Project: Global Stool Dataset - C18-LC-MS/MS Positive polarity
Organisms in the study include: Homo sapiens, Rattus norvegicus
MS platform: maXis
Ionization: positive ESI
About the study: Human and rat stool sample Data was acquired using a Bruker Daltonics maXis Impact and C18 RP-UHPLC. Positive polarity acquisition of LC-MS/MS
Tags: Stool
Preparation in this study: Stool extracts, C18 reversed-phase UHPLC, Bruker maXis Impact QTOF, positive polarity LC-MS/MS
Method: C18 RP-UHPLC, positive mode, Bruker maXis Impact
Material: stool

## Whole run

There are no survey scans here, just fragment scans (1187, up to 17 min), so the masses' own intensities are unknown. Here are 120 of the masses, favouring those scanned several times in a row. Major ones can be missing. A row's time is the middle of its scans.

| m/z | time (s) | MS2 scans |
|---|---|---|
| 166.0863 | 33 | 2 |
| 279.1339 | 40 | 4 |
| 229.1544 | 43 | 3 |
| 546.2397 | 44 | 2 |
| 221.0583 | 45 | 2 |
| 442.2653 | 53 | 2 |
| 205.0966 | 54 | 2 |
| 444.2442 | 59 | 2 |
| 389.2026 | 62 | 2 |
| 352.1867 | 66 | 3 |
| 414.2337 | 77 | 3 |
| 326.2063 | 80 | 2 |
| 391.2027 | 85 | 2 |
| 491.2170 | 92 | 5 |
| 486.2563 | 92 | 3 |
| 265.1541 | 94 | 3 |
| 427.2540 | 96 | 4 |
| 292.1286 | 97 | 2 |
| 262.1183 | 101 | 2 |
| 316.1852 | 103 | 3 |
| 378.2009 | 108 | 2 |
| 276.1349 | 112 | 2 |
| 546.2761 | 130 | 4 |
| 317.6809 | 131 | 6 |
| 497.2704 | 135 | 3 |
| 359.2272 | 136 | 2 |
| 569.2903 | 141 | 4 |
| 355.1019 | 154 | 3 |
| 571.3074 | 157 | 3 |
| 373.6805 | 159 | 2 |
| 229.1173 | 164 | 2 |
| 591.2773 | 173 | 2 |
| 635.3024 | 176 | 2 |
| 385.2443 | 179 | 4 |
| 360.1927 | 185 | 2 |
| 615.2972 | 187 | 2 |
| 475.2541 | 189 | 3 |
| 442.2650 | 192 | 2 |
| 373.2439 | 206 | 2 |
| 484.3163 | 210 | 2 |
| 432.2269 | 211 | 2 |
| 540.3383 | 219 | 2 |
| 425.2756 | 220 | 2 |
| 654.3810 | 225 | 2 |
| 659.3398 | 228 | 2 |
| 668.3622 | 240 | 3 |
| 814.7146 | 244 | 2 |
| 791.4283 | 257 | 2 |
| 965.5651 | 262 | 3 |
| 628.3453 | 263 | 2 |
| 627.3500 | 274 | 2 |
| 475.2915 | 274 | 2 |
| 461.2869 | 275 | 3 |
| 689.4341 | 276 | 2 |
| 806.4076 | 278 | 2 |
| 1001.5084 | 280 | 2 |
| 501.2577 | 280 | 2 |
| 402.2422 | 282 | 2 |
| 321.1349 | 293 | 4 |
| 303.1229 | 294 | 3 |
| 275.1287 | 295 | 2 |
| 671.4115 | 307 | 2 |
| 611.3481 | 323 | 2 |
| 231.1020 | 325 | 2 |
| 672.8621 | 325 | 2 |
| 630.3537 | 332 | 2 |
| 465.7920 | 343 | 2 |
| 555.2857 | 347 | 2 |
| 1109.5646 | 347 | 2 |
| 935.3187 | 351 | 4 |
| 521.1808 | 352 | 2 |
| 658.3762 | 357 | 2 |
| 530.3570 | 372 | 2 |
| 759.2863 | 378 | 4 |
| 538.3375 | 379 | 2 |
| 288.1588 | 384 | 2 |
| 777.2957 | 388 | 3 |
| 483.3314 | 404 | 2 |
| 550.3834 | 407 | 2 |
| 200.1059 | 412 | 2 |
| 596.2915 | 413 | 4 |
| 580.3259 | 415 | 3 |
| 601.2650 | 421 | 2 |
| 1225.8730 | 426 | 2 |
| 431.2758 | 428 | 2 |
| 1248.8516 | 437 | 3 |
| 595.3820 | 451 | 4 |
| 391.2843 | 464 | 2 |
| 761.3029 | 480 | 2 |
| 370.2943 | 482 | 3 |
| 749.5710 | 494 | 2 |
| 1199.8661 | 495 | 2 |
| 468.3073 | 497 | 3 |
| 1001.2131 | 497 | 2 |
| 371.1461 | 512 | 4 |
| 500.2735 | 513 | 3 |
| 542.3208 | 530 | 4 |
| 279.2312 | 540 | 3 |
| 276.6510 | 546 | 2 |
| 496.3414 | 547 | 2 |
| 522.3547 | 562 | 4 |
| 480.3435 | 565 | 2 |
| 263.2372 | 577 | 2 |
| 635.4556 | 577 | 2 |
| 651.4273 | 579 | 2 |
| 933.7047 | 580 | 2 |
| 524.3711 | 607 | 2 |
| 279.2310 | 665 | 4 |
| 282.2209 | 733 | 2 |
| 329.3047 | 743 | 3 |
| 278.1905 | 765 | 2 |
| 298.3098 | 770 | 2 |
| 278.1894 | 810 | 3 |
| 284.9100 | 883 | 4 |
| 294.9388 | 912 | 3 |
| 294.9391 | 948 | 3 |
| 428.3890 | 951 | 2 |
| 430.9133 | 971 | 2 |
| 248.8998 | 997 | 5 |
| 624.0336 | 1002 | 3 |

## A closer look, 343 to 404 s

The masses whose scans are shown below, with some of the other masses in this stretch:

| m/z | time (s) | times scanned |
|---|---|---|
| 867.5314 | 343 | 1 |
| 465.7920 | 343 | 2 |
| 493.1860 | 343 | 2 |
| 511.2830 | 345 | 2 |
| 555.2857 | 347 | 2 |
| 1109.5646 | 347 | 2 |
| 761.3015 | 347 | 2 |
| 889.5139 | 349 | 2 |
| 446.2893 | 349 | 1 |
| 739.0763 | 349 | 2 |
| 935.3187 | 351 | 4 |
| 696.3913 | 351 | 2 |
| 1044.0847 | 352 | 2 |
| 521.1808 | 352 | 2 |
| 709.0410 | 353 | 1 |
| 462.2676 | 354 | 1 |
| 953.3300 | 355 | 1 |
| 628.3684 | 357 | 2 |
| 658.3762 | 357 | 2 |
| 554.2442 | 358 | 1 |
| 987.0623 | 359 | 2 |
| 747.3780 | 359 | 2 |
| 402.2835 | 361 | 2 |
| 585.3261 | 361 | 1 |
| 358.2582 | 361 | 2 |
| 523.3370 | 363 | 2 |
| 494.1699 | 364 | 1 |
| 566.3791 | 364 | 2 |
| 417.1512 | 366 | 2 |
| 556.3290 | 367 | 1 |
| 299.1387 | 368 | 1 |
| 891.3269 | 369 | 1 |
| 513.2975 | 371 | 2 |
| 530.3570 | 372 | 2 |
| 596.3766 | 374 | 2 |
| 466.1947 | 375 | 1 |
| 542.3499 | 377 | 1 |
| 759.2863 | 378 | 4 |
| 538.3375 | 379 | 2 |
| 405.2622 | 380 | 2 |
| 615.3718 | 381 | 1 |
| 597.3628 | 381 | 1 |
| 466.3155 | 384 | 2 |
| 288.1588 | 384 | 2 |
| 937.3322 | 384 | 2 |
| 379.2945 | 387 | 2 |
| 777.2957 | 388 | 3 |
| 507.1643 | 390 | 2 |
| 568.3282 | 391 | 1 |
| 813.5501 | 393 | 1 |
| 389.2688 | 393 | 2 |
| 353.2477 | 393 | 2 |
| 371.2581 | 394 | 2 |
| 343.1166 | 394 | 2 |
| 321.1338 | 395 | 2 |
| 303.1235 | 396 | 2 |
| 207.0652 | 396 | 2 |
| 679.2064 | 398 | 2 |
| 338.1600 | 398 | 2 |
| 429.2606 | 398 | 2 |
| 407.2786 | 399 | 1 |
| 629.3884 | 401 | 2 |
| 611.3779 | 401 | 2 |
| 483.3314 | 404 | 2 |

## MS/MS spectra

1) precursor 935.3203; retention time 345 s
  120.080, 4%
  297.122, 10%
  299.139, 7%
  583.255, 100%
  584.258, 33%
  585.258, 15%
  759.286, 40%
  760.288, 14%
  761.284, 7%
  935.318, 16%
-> Best ion formula, uncertain: C45H51N4O18+.

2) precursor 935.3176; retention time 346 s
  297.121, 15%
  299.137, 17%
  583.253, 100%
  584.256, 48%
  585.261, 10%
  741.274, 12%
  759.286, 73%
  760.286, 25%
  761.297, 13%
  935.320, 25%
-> Best ion formula, uncertain: C45H51N4O18+. Estimated probability 0.54.
Annotated peaks: 935.320: C45H51N4O18+ precursor; 759.286: C39H43N4O12+; 299.137: C17H19N2O3+

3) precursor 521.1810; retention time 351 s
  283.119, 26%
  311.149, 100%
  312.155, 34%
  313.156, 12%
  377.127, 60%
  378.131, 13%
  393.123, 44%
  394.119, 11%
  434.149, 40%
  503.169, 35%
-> Mass differences fit H2O to 503.169. Candidate ion formulas, none certain: C30H25N4O5+ 0.50. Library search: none.

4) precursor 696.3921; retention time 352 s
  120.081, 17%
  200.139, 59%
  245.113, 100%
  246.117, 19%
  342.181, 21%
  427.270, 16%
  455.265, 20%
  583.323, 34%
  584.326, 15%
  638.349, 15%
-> Small ions: 120.081 C8H10N+. Commonly read as 120.081 (phenylalanine immonium), though other structures fit. No confident formula. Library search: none.

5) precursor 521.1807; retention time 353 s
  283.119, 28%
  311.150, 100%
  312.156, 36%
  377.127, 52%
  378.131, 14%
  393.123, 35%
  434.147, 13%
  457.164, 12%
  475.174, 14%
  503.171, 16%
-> Mass differences fit H2O to 503.171, CH2O2 to 475.174, CH2O2 + H2O to 457.164. Candidate ion formulas, none certain: C30H25N4O5+ 0.17. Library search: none.

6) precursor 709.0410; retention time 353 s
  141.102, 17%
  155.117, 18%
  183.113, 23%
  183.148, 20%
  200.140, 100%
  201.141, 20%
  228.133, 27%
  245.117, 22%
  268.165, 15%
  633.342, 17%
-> Small ions: 141.102 C7H13N2O+. No confident formula. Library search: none.

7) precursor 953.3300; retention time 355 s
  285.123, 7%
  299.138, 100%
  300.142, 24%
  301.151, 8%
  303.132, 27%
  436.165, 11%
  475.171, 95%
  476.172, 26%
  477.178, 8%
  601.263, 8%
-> C45H53N4O19+; most likely C45H52N4O19 as [M+H]+. No structure assigned. Estimated probability 0.73.
Annotated peaks: 303.132: C16H19N2O4+; 301.151: C12H21N4O5+; 299.138: C17H19N2O3+; 285.123: C16H17N2O3+

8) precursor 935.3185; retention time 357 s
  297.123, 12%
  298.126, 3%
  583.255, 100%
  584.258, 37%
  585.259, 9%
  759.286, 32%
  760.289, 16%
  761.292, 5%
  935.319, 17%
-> Best ion formula, uncertain: C45H51N4O18+.

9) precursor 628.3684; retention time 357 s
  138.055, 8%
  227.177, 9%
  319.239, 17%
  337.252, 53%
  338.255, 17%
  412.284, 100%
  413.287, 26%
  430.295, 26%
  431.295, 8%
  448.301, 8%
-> C32H54NO11+; most likely C32H53NO11 as [M+H]+. No structure assigned. Estimated probability 0.96. Class: Steroids and steroid derivatives.
Ranked candidates for C32H53NO11 [M+H]+: CC(CCC(=O)NCC(=O)O)C1CCC2C3C(O)CC4CC(OC5OC(CO)C(O)C(O)C5O)CCC4(C)C3CC(O)C12C (in silico), p=0.18; other, p=0.82
Annotated peaks: 430.295: C26H40NO4+; 412.284: C23H40O6+•; 337.252: C24H33O+; 319.239: C24H31+; 227.177: C17H23+; 138.055: C7H8NO2+

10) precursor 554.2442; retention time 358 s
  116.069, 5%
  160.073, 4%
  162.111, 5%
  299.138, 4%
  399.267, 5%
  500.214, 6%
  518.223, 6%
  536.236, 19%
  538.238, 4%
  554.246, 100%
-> Mass differences fit 2 H2O to 518.223, 3 H2O to 500.214. No confident formula. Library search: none.

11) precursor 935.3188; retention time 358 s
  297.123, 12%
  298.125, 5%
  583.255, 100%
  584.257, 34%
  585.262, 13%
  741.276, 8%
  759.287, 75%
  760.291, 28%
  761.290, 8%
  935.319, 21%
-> Best ion formula, uncertain: C45H51N4O18+. Estimated probability 0.54.
Annotated peaks: 935.319: C45H51N4O18+ precursor; 759.287: C39H43N4O12+; 297.123: C17H17N2O3+

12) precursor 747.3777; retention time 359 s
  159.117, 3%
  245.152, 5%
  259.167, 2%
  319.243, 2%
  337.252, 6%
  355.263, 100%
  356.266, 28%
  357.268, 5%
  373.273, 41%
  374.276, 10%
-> Composition C36H59O16+; not identified further. Estimated probability 1.00. Class: Steroids and steroid derivatives.
Annotated peaks: 373.273: C24H37O3+; 355.263: C24H35O2+; 337.252: C24H33O+; 245.152: C16H21O2+

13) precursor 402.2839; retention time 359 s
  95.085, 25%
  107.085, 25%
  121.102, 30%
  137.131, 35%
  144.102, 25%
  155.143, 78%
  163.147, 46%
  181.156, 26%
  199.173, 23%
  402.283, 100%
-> Composition C21H40NO6+; not identified further. A better scan would help confirm this.

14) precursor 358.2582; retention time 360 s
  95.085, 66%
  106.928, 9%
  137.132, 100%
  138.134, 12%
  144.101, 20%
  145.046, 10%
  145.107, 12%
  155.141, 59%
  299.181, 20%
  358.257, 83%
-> Best ion formula, uncertain: C19H36NO5+. Estimated probability 0.76.
Annotated peaks: 358.257: C19H36NO5+ precursor; 144.101: C7H14NO2+; 137.132: C10H17+; 95.085: C7H11+

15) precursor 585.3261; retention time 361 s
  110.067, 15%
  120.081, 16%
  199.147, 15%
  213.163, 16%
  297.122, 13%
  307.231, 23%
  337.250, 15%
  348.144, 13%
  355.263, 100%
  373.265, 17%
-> Small ions: 120.081 C8H10N+. Commonly read as 120.081 (phenylalanine immonium), though other structures fit. No confident formula. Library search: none.

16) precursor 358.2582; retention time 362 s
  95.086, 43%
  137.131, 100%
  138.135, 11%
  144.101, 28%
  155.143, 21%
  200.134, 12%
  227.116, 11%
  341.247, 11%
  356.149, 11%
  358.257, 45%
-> Best ion formula, uncertain: C19H36NO5+. Estimated probability 0.59.
Annotated peaks: 358.257: C19H36NO5+ precursor; 155.143: C10H19O+; 144.101: C7H14NO2+; 137.131: C10H17+; 95.086: C7H11+

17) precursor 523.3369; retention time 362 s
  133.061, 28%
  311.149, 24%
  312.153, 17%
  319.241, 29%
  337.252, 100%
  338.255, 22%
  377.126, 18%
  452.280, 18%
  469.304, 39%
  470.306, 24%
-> Level 3: C28H46N2O7 | [M+H]+ | Asn-CA or isomer | CC(CCC(=O)NC(CC(N)=O)C(=O)O)C1CCC2C3C(O)CC4CC(O)CCC4(C)C3CC(O)C12C.
Annotated peaks: 469.304: C28H41N2O4+ (loss of 3 H2O); 452.280: C28H38NO4+; 133.061: C4H9N2O3+

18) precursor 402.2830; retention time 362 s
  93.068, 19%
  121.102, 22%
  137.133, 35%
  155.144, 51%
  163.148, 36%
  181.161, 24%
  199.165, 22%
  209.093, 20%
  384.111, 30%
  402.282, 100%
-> Best ion formula, uncertain: C21H40NO6+. A better scan would help confirm this. Much of the strong signal is not assigned to this ion.

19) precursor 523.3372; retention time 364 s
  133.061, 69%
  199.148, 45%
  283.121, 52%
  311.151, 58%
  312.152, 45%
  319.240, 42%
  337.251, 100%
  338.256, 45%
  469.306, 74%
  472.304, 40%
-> Composition C28H47N2O7+; not identified further. Estimated probability 0.99. Class: Steroids and steroid derivatives.
Annotated peaks: 469.306: C28H41N2O4+ (loss of 3 H2O); 283.121: C20H15N2+; 199.148: C15H19+; 133.061: C4H9N2O3+

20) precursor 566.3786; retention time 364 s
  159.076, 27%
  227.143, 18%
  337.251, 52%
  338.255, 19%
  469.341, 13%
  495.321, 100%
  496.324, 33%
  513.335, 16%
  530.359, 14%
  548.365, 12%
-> C30H51N3O7, seen as [M+H]+. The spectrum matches Citrulline-CA, CC(CCC(=O)NC(CCCNC(N)=O)C(=O)O)C1CCC2C3C(O)CC4CC(O)CCC4(C)C3CC(O)C12C (MSI level 2).
Annotated peaks: 548.365: C30H50N3O6+ (loss of H2O); 530.359: C30H48N3O5+ (loss of 2 H2O); 495.321: C30H43N2O4+; 469.341: C29H45N2O3+; 227.143: C16H19O+; 159.076: C6H11N2O3+ (*C(CCCNC(N)=O)C(=O)O)

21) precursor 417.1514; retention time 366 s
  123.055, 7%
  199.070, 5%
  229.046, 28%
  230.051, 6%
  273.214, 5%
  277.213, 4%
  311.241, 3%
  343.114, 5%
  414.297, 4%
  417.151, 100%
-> No confident formula. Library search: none.

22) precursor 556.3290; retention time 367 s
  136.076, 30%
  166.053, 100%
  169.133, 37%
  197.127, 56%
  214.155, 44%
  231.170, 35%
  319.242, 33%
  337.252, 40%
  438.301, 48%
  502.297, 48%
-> Best ion formula, uncertain: C29H50NO7S+.

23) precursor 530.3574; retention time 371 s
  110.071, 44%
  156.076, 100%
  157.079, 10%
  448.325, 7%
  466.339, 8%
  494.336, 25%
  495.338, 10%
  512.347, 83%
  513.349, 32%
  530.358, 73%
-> [M+H]+ of C30H47N3O5; probably His-DCA, CC(CCC(=O)NC(Cc1cnc[nH]1)C(=O)O)C1CCC2C3CCC4CC(O)CCC4(C)C3CC(O)C12C or a near isomer. Estimated probability 0.74. Class: Steroids and steroid derivatives.
Annotated peaks: 530.358: C30H48N3O5+ precursor; 512.347: C30H46N3O4+ (loss of H2O); 494.336: C30H44N3O3+ (loss of 2 H2O); 156.076: C6H10N3O2+; 110.071: C5H8N3+

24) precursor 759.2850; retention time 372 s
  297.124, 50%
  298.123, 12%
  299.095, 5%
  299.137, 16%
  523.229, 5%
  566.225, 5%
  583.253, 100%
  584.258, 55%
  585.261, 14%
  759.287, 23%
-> C39H43N4O12+; most likely C39H42N4O12 as [M+H]+. No structure assigned. Estimated probability 0.91. Class: Tetrapyrroles and derivatives.
Annotated peaks: 759.287: C39H43N4O12+ precursor; 584.258: C30H38N3O9+; 299.137: C17H19N2O3+; 297.124: C17H17N2O3+

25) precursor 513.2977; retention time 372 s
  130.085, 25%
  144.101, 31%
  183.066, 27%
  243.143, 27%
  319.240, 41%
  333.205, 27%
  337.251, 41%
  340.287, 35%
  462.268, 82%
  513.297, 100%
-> No confident formula. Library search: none.

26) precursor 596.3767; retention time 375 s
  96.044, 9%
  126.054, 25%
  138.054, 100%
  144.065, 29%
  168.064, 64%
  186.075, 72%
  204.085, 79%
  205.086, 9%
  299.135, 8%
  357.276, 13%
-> [M+H]+ of C32H53NO9; a weak lead is CC(=O)NC1C(OC2CC3C4CCC(C(C)CCC(=O)O)C4(C)CCC3C3(C)CCC(O)CC23)OC(CO)C(O)C1O or something close to it. Estimated probability 0.52. Class: Steroids and steroid derivatives.
Ranked candidates for C32H53NO9 [M+H]+: CC(=O)NC1C(OC2CC3C4CCC(C(C)CCC(=O)O)C4(C)CCC3C3(C)CCC(O)CC23)OC(CO)C(O)C1O, p=0.11; CC(=O)NC1C(OC2CCC3(C)C(C2)CC(O)C2C3CCC3(C)C(C(C)CCC(=O)O)CCC23)OC(CO)C(O)C1O, p=0.08; CC(=O)NC1C(OC2CC3CC(O)CCC3(C)C3CCC4(C)C(C(C)CCC(=O)O)CCC4C23)OC(CO)C(O)C1O, p=0.05; CC(=O)NC1C(OC2CCC3(C)C(CCC4C3CC(O)C3(C)C(C(C)CCC(=O)O)CCC43)C2)OC(CO)C(O)C1O, p=0.05; CC(=O)NC1C(OC2CCC3(C)C(C2)C(O)CC2C4CCC(C(C)CCC(=O)O)C4(C)CCC23)OC(CO)C(O)C1O, p=0.04; other, p=0.67
Annotated peaks: 357.276: C24H37O2+; 204.085: C8H14NO5+; 186.075: C8H12NO4+; 168.064: C8H10NO3+; 144.065: C6H10NO3+; 138.054: C7H8NO2+; 126.054: C6H8NO2+; 96.044: C5H6NO+

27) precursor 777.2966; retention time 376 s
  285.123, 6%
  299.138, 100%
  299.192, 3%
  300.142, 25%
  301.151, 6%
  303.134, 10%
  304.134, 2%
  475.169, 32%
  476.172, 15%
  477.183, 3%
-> C39H45N4O13+; most likely C39H44N4O13 as [M+H]+. No structure assigned. Estimated probability 0.76. Class: Tetrapyrroles and derivatives.
Annotated peaks: 475.169: C23H27N2O9+; 303.134: C16H19N2O4+; 299.138: C17H19N2O3+; 285.123: C16H17N2O3+

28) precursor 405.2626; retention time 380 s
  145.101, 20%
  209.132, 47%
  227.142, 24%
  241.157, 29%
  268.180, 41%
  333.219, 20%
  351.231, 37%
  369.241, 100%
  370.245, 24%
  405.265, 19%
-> [M+H]+ of C24H36O5; a weak lead is 7alpha,12alpha-dihydroxy-3-oxochol-4-en-24-oate, CC(CCC(=O)O)C1CCC2C3C(O)CC4=CC(=O)CCC4(C)C3CC(O)C12C or something close to it. Estimated probability 0.51. Class: Steroids and steroid derivatives.
Ranked candidates for C24H36O5 [M+H]+: 7alpha,12alpha-dihydroxy-3-oxochol-4-en-24-oate, CC(CCC(=O)O)C1CCC2C3C(O)CC4=CC(=O)CCC4(C)C3CC(O)C12C, p=0.36; 3alpha,12alpha-Dihydroxy-6-oxo-5beta-chol-7-en-24-oic Acid, CC(CCC(=O)O)C1CCC2C3=CC(=O)C4CC(O)CCC4(C)C3CC(O)C21C, p=0.12; other, p=0.52
Annotated peaks: 405.265: C24H37O5+ precursor; 369.241: C24H33O3+ (loss of 2 H2O); 351.231: C24H31O2+ (loss of 3 H2O); 333.219: C24H29O+; 268.180: C19H24O+•; 241.157: C17H21O+; 227.142: C16H19O+; 209.132: C16H17+; 145.101: C11H13+

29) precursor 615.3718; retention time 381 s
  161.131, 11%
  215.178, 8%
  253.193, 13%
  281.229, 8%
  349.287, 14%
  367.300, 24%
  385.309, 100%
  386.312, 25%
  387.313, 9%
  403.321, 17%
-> Level 3: related to the [M+H]+ ion of Cholic acid glucuronide, CC(CCC(=O)O)C1CCC2C3C(O)CC4CC(OC5OC(C(=O)O)C(O)C(O)C5O)CCC4(C)C3CC(O)C12C, with +C2H6 (+30.0470 Da). Ion C32H55O11+, neutral C32H54O11. The link is tentative.
Annotated peaks: 403.321: C26H43O3+; 385.309: C26H41O2+; 215.178: C16H23+; 161.131: C12H17+

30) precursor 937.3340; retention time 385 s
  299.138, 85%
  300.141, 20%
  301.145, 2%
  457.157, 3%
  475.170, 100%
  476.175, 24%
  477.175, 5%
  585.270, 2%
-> [M+H]+ of C45H52N4O18; a weak lead is Bilirubin diglucuronide, C=CC1=C(C)C(=Cc2[nH]c(Cc3[nH]c(C=C4NC(=O)C(C)=C4C=C)c(C)c3CCC(=O)OC3OC(C(=O)O)C(O)C(O)C3O)c(CCC(=O)OC3OC(C(=O)O)C(O)C(O)C3O)c2C)NC1=O or something close to it. Estimated probability 0.52. Class: Tetrapyrroles and derivatives.
Ranked candidates for C45H52N4O18 [M+H]+: Bilirubin diglucuronide, C=CC1=C(C)C(=Cc2[nH]c(Cc3[nH]c(C=C4NC(=O)C(C)=C4C=C)c(C)c3CCC(=O)OC3OC(C(=O)O)C(O)C(O)C3O)c(CCC(=O)OC3OC(C(=O)O)C(O)C(O)C3O)c2C)NC1=O, p=0.30; C=CC1=C(C)C(OC(=O)C2OC(O)C(O)C(O)C2O)=NC1=Cc1[nH]c(Cc2[nH]c(C=C3N=C(OC(=O)C4OC(O)C(O)C(O)C4O)C(C=C)=C3C)c(C)c2CCC(=O)O)c(CCC(=O)O)c1C, p=0.04; other, p=0.66
Annotated peaks: 299.138: C17H19N2O3+

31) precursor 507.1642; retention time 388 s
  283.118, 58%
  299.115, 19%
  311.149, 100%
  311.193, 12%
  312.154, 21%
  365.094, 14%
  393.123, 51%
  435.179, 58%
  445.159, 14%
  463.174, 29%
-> C21H27N6O7S+; most likely C21H26N6O7S as [M+H]+. No structure assigned. Estimated probability 0.84.
Ranked candidates for C21H26N6O7S [M+H]+: CCCc1nn(C)c2c(=O)[nH]c(-c3cc(S(=O)(=O)NCCNC(=O)C(=O)O)ccc3OCC)nc12 (in silico), p=0.15; CCCc1nc(C)c2c(=O)[nH]c(-c3cc(S(=O)(=O)NCCNC(=O)C(=O)O)ccc3OCC)nn12, p=0.04; other, p=0.81
Annotated peaks: 463.174: C20H27N6O5S+ (loss of CO2); 435.179: C19H27N6O4S+ (loss of C2O3); 393.123: C17H21N4O5S+

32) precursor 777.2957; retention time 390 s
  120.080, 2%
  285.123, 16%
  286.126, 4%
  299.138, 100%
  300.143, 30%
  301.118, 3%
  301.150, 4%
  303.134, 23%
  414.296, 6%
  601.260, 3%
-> C39H45N4O13+; most likely C39H44N4O13 as [M+H]+. No structure assigned. Estimated probability 0.75. Class: Tetrapyrroles and derivatives.
Annotated peaks: 303.134: C16H19N2O4+; 299.138: C17H19N2O3+; 285.123: C16H17N2O3+

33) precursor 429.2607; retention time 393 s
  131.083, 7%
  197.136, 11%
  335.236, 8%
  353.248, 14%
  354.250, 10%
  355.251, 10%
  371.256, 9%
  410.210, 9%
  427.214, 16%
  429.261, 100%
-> Composition C24H38NaO5+; not identified further.

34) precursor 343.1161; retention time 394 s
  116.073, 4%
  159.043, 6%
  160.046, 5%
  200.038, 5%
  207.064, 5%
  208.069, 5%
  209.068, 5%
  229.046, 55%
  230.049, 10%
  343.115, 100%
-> [M+Na]+ of C17H20O6; probably mycophenolic acid, COc1c(C)c2c(c(O)c1CC=C(C)CCC(=O)O)C(=O)OC2 or a near isomer. Estimated probability 0.89. Class: Isocoumarans.
Ranked candidates for C17H20O6 [M+Na]+: mycophenolic acid, COc1c(C)c2c(c(O)c1CC=C(C)CCC(=O)O)C(=O)OC2, p=0.38; COc1c(C)c2c(c(O)c1CC=C(C)CCC(=O)O)C(=O)CO2, p=0.09; COc1c(C)c2c(c(O)c1CCC(C)=CCC(=O)O)C(=O)OC2, p=0.08; CC(=CCc1c(O)c2c(c(C)c1CO)COC2=O)CCC(=O)O, p=0.08; COc1c(C)c2c(c(O)c1CC=CCCCC(=O)O)C(=O)OC2, p=0.07; other, p=0.30
Annotated peaks: 343.115: C17H20NaO6+ precursor; 229.046: C11H10NaO4+; 207.064: C11H11O4+; 159.043: C10H7O2+

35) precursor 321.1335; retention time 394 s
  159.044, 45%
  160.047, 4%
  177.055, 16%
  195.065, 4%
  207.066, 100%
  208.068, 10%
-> Appears at about the same time as scan 34, and together they fit one molecule, C17H20O6, as [M+Na]+ there and [M+H]+ here. Neutral formula C17H20O6 ([M+H]+); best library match mycophenolic acid, SMILES C1(=O)OCc2c(C)c(OC)c(CC=C(C)CCC(=O)O)c(O)c21. Class: Organoheterocyclic compounds > Isocoumarans.
Annotated peaks: 207.066: C11H11O4+ (*Cc1c(O)c2c(c(C)c1OC)COC2=O); 195.065: C10H11O4+ (*c1c(O)c2c(c(C)c1OC)COC2=O); 177.055: C10H9O3+; 159.044: C10H7O2+

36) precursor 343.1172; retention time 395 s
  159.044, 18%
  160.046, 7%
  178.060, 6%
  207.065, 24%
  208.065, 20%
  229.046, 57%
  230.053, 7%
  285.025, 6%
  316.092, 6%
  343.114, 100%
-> [M+Na]+ of C17H20O6; probably mycophenolic acid, COc1c(C)c2c(c(O)c1CC=C(C)CCC(=O)O)C(=O)OC2 or a near isomer. A better scan would help confirm this. Estimated probability 0.81.
Ranked candidates for C17H20O6 [M+Na]+: mycophenolic acid, COc1c(C)c2c(c(O)c1CC=C(C)CCC(=O)O)C(=O)OC2, p=0.31; COc1c(C)c2c(c(O)c1CC=C(C)CCC(=O)O)C(=O)CO2, p=0.07; COc1c(C)c2c(c(O)c1CCC(C)=CCC(=O)O)C(=O)OC2, p=0.07; CC(=CCc1c(O)c2c(c(C)c1CO)COC2=O)CCC(=O)O, p=0.06; COc1c(C)c2c(c(O)c1CC=CCCCC(=O)O)C(=O)OC2, p=0.05; other, p=0.44
Annotated peaks: 343.114: C17H20NaO6+ precursor; 316.092: C15H17NaO6+•; 230.053: C11H11NaO4+•; 229.046: C11H10NaO4+; 207.065: C11H11O4+; 159.044: C10H7O2+

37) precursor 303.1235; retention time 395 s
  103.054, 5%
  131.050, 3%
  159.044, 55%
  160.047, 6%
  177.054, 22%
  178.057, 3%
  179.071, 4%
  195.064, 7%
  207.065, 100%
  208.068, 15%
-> mycophenolic acid, COc1c(C)c2c(c(O)c1CC=C(C)CCC(=O)O)C(=O)OC2 or a close isomer (C17H20O6, [M+H-H2O]+). Estimated probability 0.93.
Ranked candidates for C17H20O6 [M+H-H2O]+: mycophenolic acid, COc1c(C)c2c(c(O)c1CC=C(C)CCC(=O)O)C(=O)OC2, p=0.44; COc1c(C)c2c(c(O)c1CC=C(C)CCC(=O)O)CC(=O)O2, p=0.03; other, p=0.53
Annotated peaks: 207.065: C11H11O4+ (loss of C6H8O); 195.064: C10H11O4+; 177.054: C10H9O3+; 159.044: C10H7O2+; 103.054: C8H7+

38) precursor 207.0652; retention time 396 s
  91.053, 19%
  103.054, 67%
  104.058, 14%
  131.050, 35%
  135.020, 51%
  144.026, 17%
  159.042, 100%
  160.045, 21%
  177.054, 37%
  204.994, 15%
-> C11H11O4+; most likely C11H10O4 as [M+H]+. No structure assigned. Much of the strong signal is not assigned to this ion.

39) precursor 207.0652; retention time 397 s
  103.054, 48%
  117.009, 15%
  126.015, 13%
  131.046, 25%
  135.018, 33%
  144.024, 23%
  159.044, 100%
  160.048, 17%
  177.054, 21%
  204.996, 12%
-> Composition C11H11O4+; not identified further.

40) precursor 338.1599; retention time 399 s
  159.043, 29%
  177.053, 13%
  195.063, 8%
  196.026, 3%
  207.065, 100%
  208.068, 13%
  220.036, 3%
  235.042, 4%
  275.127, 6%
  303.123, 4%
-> Elutes with scan 34, and the two masses fit one molecule, C17H20O6, as [M+Na]+ there and [M+NH4]+ here. Formula C17H20O6, ion [M+NH4]+. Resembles mycophenolic acid (c1(CC=C(C)CCC(=O)O)c(O)c2c(c(C)c1OC)COC2=O) but not peak for peak; possibly an isomer. (Isocoumarans).
Annotated peaks: 275.127: C16H19O4+ (loss of CH5NO2); 207.065: C11H11O4+; 177.053: C10H9O3+; 159.043: C10H7O2+

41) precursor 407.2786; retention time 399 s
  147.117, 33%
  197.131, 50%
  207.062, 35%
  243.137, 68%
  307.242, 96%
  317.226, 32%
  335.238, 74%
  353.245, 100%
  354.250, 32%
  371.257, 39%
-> [M+H]+ of C24H38O5. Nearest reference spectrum 3-alpha-7-beta-12-keto, CC(CCC(=O)O)C1CCC2C3C(O)CC4CC(O)CCC4(C)C3CC(=O)C12C; the fit is partial, so an isomer is as likely. Class: Lipids and lipid-like molecules > Steroids and steroid derivatives.
Annotated peaks: 371.257: C24H35O3+ (loss of 2 H2O); 353.245: C24H33O2+ (loss of 3 H2O); 335.238: C24H31O+; 317.226: C24H29+; 307.242: C23H31+; 197.131: C15H17+; 147.117: C11H15+

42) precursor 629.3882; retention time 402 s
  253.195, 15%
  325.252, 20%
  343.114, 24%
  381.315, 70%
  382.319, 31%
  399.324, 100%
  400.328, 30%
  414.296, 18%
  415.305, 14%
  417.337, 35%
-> C33H57O11+; most likely C33H56O11 as [M+H]+. No structure assigned. Estimated probability 0.91. Class: Steroids and steroid derivatives.
Annotated peaks: 417.337: C27H45O3+; 415.305: C23H43O6+; 399.324: C27H43O2+; 325.252: C23H33O+; 253.195: C19H25+

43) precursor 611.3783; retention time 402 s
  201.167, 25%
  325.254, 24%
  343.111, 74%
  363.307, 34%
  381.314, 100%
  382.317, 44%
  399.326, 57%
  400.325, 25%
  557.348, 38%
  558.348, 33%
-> Best ion formula, uncertain: C33H55O10+. A better scan would help confirm this. Much of the strong signal is not assigned to this ion.

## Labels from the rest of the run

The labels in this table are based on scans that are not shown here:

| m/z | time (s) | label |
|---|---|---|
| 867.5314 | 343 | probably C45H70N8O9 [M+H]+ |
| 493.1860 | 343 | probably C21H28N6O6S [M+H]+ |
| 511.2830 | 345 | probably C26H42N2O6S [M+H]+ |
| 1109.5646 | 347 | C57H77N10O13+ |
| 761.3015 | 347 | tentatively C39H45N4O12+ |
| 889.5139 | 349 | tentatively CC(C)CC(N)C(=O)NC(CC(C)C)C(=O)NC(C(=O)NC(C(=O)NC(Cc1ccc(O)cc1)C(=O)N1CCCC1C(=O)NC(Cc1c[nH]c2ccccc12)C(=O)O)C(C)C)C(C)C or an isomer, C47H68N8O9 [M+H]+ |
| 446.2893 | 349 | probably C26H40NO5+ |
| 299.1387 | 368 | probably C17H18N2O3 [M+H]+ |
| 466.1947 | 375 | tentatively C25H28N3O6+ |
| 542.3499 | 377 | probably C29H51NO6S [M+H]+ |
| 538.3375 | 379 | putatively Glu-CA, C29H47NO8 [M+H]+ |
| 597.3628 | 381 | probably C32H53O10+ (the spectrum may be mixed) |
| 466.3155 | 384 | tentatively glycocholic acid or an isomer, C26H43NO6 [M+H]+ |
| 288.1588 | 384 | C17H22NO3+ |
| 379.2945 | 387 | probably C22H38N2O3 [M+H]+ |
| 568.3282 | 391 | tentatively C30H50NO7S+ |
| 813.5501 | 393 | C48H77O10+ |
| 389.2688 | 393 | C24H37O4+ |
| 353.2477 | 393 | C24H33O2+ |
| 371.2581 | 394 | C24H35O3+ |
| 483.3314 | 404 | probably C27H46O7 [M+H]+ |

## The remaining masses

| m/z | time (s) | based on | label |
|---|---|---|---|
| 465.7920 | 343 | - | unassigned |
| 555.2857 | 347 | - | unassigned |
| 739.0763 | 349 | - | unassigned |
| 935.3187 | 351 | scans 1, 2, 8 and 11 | tentatively C45H51N4O18+ |
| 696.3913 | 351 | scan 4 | unassigned |
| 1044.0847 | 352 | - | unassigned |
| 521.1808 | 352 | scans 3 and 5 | unassigned |
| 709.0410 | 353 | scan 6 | unassigned |
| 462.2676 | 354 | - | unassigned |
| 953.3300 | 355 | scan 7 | probably C45H52N4O19 [M+H]+ |
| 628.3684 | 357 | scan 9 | probably C32H53NO11 [M+H]+ |
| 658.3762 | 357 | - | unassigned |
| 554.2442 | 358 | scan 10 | unassigned |
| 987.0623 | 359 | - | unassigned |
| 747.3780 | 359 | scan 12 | C36H59O16+ |
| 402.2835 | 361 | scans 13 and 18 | probably C21H40NO6+ |
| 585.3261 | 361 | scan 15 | unassigned |
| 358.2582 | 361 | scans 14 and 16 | tentatively C19H36NO5+ |
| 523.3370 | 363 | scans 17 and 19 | tentatively Asn-CA or an isomer, C28H46N2O7 [M+H]+ |
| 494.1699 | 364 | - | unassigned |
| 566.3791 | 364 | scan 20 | putatively Citrulline-CA, C30H51N3O7 [M+H]+ |
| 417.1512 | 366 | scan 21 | unassigned |
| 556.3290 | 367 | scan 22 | tentatively C29H50NO7S+ |
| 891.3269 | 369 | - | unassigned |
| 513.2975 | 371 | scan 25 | unassigned |
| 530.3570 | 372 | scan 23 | likely His-DCA or an isomer, C30H47N3O5 [M+H]+ |
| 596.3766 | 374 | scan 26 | tentatively CC(=O)NC1C(OC2CC3C4CCC(C(C)CCC(=O)O)C4(C)CCC3C3(C)CCC(O)CC23)OC(CO)C(O)C1O or an isomer, C32H53NO9 [M+H]+ |
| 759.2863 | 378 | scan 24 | probably C39H42N4O12 [M+H]+ |
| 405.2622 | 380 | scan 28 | tentatively 7alpha,12alpha-dihydroxy-3-oxochol-4-en-24-oate or an isomer, C24H36O5 [M+H]+ |
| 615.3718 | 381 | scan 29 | probably C32H54O11 [M+H]+ |
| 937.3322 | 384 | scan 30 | tentatively Bilirubin diglucuronide or an isomer, C45H52N4O18 [M+H]+ |
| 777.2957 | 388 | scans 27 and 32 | probably C39H44N4O13 [M+H]+ |
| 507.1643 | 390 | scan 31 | probably C21H26N6O7S [M+H]+ |
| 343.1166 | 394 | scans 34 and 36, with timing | probably [M+Na]+ of the molecule that gives 321.1338 (putatively mycophenolic acid) |
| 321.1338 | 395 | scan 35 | putatively mycophenolic acid, C17H20O6 [M+H]+ |
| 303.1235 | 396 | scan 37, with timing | probably [M+H-H2O]+ of the molecule that gives 321.1338 (putatively mycophenolic acid) |
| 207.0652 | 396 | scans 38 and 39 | probably C11H10O4 [M+H]+ (the spectrum may be mixed) |
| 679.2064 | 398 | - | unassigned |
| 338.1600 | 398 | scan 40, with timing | probably [M+NH4]+ of the molecule that gives 321.1338 (putatively mycophenolic acid) |
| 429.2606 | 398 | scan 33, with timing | probably [M+Na]+ of the molecule that gives 407.2786 (tentatively 3-alpha-7-beta-12-keto or an isomer) |
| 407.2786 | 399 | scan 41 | tentatively 3-alpha-7-beta-12-keto or an isomer, C24H38O5 [M+H]+ |
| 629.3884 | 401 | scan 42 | probably C33H56O11 [M+H]+ |
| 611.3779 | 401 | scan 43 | tentatively C33H55O10+ (the spectrum may be mixed) |

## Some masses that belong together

- At 395 s, 4 masses probably come from one molecule, putatively mycophenolic acid (C17H20O6): 321.1338 [M+H]+, 343.1166 [M+Na]+, 338.1600 [M+NH4]+ and 303.1235 [M+H-H2O]+.
- At 399 s, 2 masses probably come from one molecule, tentatively 3-alpha-7-beta-12-keto or an isomer (C24H38O5): 407.2786 [M+H]+ and 429.2606 [M+Na]+.